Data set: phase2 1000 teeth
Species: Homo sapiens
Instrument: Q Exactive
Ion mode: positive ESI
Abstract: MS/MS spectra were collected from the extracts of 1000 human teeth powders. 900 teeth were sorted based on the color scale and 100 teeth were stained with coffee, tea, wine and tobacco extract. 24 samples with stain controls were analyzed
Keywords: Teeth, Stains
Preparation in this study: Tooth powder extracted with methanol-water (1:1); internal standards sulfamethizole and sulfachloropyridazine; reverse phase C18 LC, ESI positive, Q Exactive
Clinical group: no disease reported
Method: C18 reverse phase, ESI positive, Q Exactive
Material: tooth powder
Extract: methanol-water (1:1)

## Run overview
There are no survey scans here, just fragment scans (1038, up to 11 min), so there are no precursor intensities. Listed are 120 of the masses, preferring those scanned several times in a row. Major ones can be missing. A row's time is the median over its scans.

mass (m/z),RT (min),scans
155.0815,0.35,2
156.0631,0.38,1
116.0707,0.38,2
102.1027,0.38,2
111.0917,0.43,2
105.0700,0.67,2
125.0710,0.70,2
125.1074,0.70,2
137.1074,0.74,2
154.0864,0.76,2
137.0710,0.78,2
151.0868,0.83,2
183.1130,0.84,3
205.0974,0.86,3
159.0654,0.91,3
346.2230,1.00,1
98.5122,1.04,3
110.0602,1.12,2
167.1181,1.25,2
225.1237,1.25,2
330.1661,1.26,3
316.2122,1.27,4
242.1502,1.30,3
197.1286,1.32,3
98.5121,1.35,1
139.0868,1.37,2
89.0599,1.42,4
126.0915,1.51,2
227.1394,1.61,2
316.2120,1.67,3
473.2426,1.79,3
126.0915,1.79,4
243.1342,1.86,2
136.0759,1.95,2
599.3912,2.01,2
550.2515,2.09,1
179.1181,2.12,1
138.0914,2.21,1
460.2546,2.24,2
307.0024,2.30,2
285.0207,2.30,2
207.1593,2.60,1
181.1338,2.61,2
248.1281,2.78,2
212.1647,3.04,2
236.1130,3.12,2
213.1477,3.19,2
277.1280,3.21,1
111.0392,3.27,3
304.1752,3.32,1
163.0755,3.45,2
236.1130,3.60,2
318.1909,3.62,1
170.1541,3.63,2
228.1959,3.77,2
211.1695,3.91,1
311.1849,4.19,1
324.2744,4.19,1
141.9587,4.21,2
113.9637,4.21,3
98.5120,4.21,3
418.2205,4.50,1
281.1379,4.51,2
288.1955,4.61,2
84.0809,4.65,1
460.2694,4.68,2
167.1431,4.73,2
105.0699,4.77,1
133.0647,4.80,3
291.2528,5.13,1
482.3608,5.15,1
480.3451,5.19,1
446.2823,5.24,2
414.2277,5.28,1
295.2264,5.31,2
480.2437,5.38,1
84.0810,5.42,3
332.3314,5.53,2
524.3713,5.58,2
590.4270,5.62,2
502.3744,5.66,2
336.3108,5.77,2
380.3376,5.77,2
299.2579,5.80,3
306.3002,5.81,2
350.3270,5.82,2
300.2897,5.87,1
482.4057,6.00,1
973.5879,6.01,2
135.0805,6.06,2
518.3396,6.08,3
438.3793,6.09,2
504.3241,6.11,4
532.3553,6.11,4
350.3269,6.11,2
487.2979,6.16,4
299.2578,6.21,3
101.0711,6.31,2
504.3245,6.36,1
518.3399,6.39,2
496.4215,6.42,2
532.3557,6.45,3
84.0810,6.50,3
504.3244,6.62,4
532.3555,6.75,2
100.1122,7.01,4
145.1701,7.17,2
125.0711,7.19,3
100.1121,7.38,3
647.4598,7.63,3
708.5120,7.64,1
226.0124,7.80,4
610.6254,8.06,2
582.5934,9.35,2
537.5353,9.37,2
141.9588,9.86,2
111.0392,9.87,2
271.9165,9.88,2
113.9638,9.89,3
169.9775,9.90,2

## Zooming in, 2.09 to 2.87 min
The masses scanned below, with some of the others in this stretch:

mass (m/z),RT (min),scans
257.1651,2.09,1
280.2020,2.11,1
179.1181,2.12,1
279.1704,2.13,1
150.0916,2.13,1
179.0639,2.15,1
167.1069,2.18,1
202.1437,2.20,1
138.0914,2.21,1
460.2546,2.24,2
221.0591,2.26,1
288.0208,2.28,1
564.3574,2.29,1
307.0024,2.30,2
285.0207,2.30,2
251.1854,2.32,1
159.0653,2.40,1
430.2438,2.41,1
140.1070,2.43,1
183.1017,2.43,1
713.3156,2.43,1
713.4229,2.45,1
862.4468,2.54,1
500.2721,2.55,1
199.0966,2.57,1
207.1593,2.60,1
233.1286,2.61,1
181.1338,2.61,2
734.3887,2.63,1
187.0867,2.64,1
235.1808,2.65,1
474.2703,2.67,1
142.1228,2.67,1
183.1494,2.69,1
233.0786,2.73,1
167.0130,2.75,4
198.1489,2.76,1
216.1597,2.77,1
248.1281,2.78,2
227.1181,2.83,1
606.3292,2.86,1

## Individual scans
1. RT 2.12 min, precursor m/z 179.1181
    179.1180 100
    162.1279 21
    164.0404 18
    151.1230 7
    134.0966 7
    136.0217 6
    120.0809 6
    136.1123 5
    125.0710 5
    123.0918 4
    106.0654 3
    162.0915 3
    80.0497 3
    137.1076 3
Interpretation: Ion formula C10H15N2O+; adduct and structure open.
Peak assignments:
179.1180: precursor
162.0915: C10H12NO+
151.1230: C9H15N2+
137.1076: C8H13N2+
136.1123: C9H14N+
134.0966: C9H12N+
125.0710: C6H9N2O+
123.0918: C7H11N2+
120.0809: C8H10N+
106.0654: C7H8N+
80.0497: C5H6N+

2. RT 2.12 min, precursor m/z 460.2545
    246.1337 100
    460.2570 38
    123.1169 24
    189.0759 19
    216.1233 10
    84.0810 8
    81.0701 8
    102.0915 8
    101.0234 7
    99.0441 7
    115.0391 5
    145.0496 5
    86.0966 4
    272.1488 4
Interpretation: Ion C22H38NO9+, likely [M+H]+ of C22H37NO9; structure open.
Peak assignments:
460.2570: precursor
272.1488: C13H22NO5+
246.1337: C11H20NO5+
216.1233: C10H18NO4+
189.0759: C8H13O5+
145.0496: C6H9O4+
123.1169: C9H15+
115.0391: C5H7O3+
102.0915: C5H12NO+
101.0234: C4H5O3+
99.0441: C5H7O2+
86.0966: C5H12N+
84.0810: C5H10N+
81.0701: C6H9+
Possible structures for C22H37NO9 [M+H]+ (probability):
COC(=O)CCC(=O)OC1CC(C)(C)N(CCOC(=O)CCC(=O)OCCO)C(C)(C)C1 (in silico): 0.20
none of these: 0.80

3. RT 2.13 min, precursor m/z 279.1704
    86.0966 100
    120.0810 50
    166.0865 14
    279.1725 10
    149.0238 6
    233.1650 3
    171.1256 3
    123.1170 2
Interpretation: [M+H]+ of C15H22N2O3; a weak lead is H-Leu-Phe-OH, CC(C)CC(N)C(=O)NC(Cc1ccccc1)C(=O)O or something close to it. Likely class: Carboxylic acids and derivatives.
Peak assignments:
279.1725: precursor
166.0865: C9H12NO2+
149.0238: C8H5O3+
120.0810: C8H10N+
86.0966: C5H12N+

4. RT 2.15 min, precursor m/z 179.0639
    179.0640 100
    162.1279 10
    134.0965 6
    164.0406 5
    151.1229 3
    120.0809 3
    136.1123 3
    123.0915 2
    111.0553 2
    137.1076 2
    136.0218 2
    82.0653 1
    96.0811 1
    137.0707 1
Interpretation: Ion formula probably C9H11N2S+.

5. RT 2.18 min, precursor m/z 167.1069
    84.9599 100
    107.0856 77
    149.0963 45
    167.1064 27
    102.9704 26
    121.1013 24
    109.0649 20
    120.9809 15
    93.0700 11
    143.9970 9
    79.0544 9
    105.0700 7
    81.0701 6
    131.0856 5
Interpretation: Ion formula C10H15O2+; adduct and structure open. Possibly formed in the source.
Peak assignments:
167.1064: precursor
149.0963: C10H13O+
131.0856: C10H11+
121.1013: C9H13+
109.0649: C7H9O+
107.0856: C8H11+
105.0700: C8H9+
93.0700: C7H9+
81.0701: C6H9+
79.0544: C6H7+

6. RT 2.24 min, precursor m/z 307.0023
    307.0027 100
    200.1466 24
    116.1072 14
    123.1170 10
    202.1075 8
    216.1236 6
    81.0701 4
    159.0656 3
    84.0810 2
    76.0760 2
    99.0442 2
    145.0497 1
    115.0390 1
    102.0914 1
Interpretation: Ion formula C10H9ClN4NaO2S+; adduct and structure open. Another ion of the same compound would help confirm this.

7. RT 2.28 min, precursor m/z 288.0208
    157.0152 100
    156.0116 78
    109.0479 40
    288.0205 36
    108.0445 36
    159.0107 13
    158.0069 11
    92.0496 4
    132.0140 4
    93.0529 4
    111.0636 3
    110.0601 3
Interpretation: [M+H]+ of C10H10ClN3O3S, probably Cc1onc(NS(=O)(=O)c2ccc(N)cc2)c1Cl.
Peak assignments:
288.0205: precursor
159.0107: C6H7O3S+
156.0116: C6H6NO2S+ (*S(=O)(=O)c1ccc(N)cc1)
108.0445: C6H6NO+
92.0496: C6H6N+ (*c1ccc(N)cc1)
Possible structures for C10H10ClN3O3S [M+H]+ (probability):
Cc1onc(NS(=O)(=O)c2ccc(N)cc2)c1Cl: 0.73
none of these: 0.27

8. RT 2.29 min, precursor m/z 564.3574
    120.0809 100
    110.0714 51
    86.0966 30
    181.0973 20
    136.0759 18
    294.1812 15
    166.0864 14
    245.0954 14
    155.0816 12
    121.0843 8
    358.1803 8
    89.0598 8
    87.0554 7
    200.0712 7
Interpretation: Ion formula probably C24H54NO13+. A better scan would help confirm this.
Peak assignments:
200.0712: C12H10NO2+
166.0864: C9H12NO2+
89.0598: C4H9O2+

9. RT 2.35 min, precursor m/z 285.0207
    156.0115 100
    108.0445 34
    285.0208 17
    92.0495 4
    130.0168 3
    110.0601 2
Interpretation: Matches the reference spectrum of Sulfachloropyridazine. Formula C10H9ClN4O2S, ion [M+H]+, structure O=S(=O)(Nc1ccc(Cl)nn1)c1ccc(N)cc1.
Peak assignments:
285.0208: precursor
156.0115: C6H6NO2S+ (*S(=O)(=O)c1ccc(N)cc1)
130.0168: C4H5ClN3+ (*Nc1ccc(Cl)nn1)
110.0601: C6H8NO+
108.0445: C6H6NO+
92.0495: C6H6N+ (*c1ccc(N)cc1)

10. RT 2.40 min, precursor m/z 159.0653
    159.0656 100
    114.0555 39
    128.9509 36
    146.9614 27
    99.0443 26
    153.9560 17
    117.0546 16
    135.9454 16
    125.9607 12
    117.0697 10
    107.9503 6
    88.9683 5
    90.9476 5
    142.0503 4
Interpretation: Ion formula probably C7H11O4+. A better scan would help confirm this.

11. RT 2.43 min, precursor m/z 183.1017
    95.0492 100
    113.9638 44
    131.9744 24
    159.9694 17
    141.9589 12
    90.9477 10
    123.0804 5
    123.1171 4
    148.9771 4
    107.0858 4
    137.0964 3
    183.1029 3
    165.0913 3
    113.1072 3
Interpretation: Ion formula probably C10H15O3+. Possibly formed in the source.
Peak assignments:
183.1029: precursor
123.0804: C8H11O+
95.0492: C6H7O+

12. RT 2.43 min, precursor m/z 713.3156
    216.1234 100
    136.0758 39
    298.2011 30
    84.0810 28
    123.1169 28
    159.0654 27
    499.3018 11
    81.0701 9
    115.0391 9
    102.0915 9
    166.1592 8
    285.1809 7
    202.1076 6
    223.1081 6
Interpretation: Ion C34H45N6O11+, likely [M+H]+ of C34H44N6O11; structure open.
Peak assignments:
298.2011: C16H28NO4+
285.1809: C14H25N2O4+
223.1081: C11H15N2O3+
216.1234: C10H18NO4+
202.1076: C9H16NO4+
166.1592: C11H20N+
159.0654: C7H11O4+
136.0758: C8H10NO+
123.1169: C9H15+
115.0391: C5H7O3+
102.0915: C5H12NO+
84.0810: C5H10N+
81.0701: C6H9+
Possible structures for C34H44N6O11 [M+H]+ (probability):
CC(C)CC(NC(=O)C1CCC(=O)N1)C(=O)NC(CO)C(=O)NC(Cc1ccc(O)cc1)C(=O)NCC(=O)NC(Cc1ccc(O)cc1)C(=O)O (in silico): 0.14
CCC(C)C(NC(=O)C1CCC(=O)N1)C(=O)NC(CO)C(=O)NC(Cc1ccc(O)cc1)C(=O)NCC(=O)NC(Cc1ccc(O)cc1)C(=O)O (in silico): 0.04
none of these: 0.82

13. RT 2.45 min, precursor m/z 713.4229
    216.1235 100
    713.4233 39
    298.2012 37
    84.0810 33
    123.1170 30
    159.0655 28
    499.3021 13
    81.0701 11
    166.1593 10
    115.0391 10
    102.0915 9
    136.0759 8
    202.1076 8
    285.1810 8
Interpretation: Ion formula probably C36H61N2O12+.
Peak assignments:
713.4233: precursor
499.3021: C25H43N2O8+
298.2012: C16H28NO4+
285.1810: C14H25N2O4+
216.1235: C10H18NO4+
202.1076: C9H16NO4+
166.1593: C11H20N+
159.0655: C7H11O4+
136.0759: C8H10NO+
123.1170: C9H15+
115.0391: C5H7O3+
102.0915: C5H12NO+
84.0810: C5H10N+
81.0701: C6H9+

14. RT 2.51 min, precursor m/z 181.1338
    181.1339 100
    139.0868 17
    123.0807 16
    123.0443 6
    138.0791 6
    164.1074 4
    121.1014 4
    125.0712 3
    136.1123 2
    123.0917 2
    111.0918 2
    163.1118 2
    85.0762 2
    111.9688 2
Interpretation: Ion C10H17N2O+, likely [M+H]+ of C10H16N2O; structure open.
Peak assignments:
181.1339: precursor
164.1074: C10H14NO+
139.0868: C7H11N2O+
138.0791: C7H10N2O+•
136.1123: C9H14N+
125.0712: C6H9N2O+
123.0917: C7H11N2+
123.0807: C8H11O+
121.1014: C9H13+
111.0918: C6H11N2+
85.0762: C4H9N2+

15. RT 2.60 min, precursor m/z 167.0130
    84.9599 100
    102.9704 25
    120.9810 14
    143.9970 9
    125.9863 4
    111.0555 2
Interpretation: Reads as inorganic or metal-containing ion.

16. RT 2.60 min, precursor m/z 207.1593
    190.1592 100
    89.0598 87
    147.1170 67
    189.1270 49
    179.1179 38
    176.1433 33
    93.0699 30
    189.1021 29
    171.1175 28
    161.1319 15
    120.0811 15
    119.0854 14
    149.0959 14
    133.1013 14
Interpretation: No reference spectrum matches. No confident formula. By mass alone: 120.0811 C8H10N+, 89.0598 C4H9O2+. Often a marker: 89.0598 (polyethylene glycol unit); isomers are possible.

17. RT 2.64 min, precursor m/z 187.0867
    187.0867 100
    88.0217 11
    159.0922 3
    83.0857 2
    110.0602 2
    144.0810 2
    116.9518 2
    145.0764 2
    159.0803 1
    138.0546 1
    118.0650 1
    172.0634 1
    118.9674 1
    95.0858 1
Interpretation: Ion formula probably C11H11N2O+.

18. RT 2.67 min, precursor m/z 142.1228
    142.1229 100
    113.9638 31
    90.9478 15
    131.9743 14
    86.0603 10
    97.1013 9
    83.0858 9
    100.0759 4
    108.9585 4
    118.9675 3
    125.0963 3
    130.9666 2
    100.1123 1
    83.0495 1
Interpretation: Ion formula probably C8H16NO+.

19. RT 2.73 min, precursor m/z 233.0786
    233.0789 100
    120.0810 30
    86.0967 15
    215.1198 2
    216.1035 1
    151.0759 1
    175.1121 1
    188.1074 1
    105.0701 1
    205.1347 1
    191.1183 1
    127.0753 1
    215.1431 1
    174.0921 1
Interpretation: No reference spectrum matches. No confident formula. By mass alone: 86.0967 C5H12N+. Often a marker: 86.0967 (leucine or isoleucine immonium); isomers are possible.

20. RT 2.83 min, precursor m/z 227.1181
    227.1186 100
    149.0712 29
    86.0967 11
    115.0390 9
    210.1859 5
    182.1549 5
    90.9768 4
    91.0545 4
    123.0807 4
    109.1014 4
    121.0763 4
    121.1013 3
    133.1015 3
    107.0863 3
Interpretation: Ion formula probably C14H15N2O+. A better scan would help confirm this.
Peak assignments:
227.1186: precursor
149.0712: C8H9N2O+
133.1015: C10H13+
123.0807: C8H11O+
121.0763: C7H9N2+
107.0863: C8H11+
91.0545: C7H7+

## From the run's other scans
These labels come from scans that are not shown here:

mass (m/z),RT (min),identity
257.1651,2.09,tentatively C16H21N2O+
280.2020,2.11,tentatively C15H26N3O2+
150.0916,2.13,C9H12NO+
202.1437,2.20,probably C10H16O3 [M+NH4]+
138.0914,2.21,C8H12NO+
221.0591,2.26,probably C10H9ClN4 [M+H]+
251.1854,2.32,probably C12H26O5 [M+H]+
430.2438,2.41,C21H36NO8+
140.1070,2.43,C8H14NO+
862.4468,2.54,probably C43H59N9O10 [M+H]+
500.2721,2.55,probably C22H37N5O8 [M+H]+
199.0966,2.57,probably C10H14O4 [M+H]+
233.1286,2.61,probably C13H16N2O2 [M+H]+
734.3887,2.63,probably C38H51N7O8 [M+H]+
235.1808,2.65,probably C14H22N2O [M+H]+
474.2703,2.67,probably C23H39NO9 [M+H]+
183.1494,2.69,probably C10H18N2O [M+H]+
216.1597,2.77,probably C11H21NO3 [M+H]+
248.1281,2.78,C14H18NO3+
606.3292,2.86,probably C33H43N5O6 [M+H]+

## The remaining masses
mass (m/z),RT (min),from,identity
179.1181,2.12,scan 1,C10H15N2O+
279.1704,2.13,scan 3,"tentatively H-Leu-Phe-OH or an isomer, C15H22N2O3 [M+H]+"
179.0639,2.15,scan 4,tentatively C9H11N2S+
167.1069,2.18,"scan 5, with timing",probably [M+H-H2O]+ of the molecule that gives 202.1437 (C10H16O3)
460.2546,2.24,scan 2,probably C22H37NO9 [M+H]+
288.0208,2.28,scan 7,"likely Cc1onc(NS(=O)(=O)c2ccc(N)cc2)c1Cl, C10H10ClN3O3S [M+H]+, often an added standard"
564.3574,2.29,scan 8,tentatively C24H54NO13+
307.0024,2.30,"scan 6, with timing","probably [M+Na]+ of the molecule that gives 285.0207 (putatively Sulfachloropyridazine), often an added standard"
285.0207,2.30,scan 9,"putatively Sulfachloropyridazine, C10H9ClN4O2S [M+H]+, often an added standard"
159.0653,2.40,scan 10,tentatively C7H11O4+
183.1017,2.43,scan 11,tentatively C10H15O3+
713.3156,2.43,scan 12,probably C34H44N6O11 [M+H]+
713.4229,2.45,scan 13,tentatively C36H61N2O12+
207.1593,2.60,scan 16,unknown
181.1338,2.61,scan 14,probably C10H16N2O [M+H]+
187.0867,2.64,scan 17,tentatively C11H11N2O+
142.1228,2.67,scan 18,tentatively C8H16NO+
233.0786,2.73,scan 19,unknown
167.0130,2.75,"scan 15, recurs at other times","probably an inorganic or metal-containing ion (perhaps background, or a peak's tail)"
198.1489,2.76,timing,probably [M+H-H2O]+ of the molecule that gives 216.1597 (C11H21NO3)
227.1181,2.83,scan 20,tentatively C14H15N2O+

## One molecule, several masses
- At 2.20 min, 2 masses probably come from one molecule, C10H16O3: 202.1437 [M+NH4]+ and 167.1069 [M+H-H2O]+.
- At 2.30 min, 2 masses probably come from one molecule, putatively Sulfachloropyridazine (C10H9ClN4O2S), often an added standard: 285.0207 [M+H]+ and 307.0024 [M+Na]+.
- At 2.77 min, 2 masses probably come from one molecule, C11H21NO3: 216.1597 [M+H]+ and 198.1489 [M+H-H2O]+.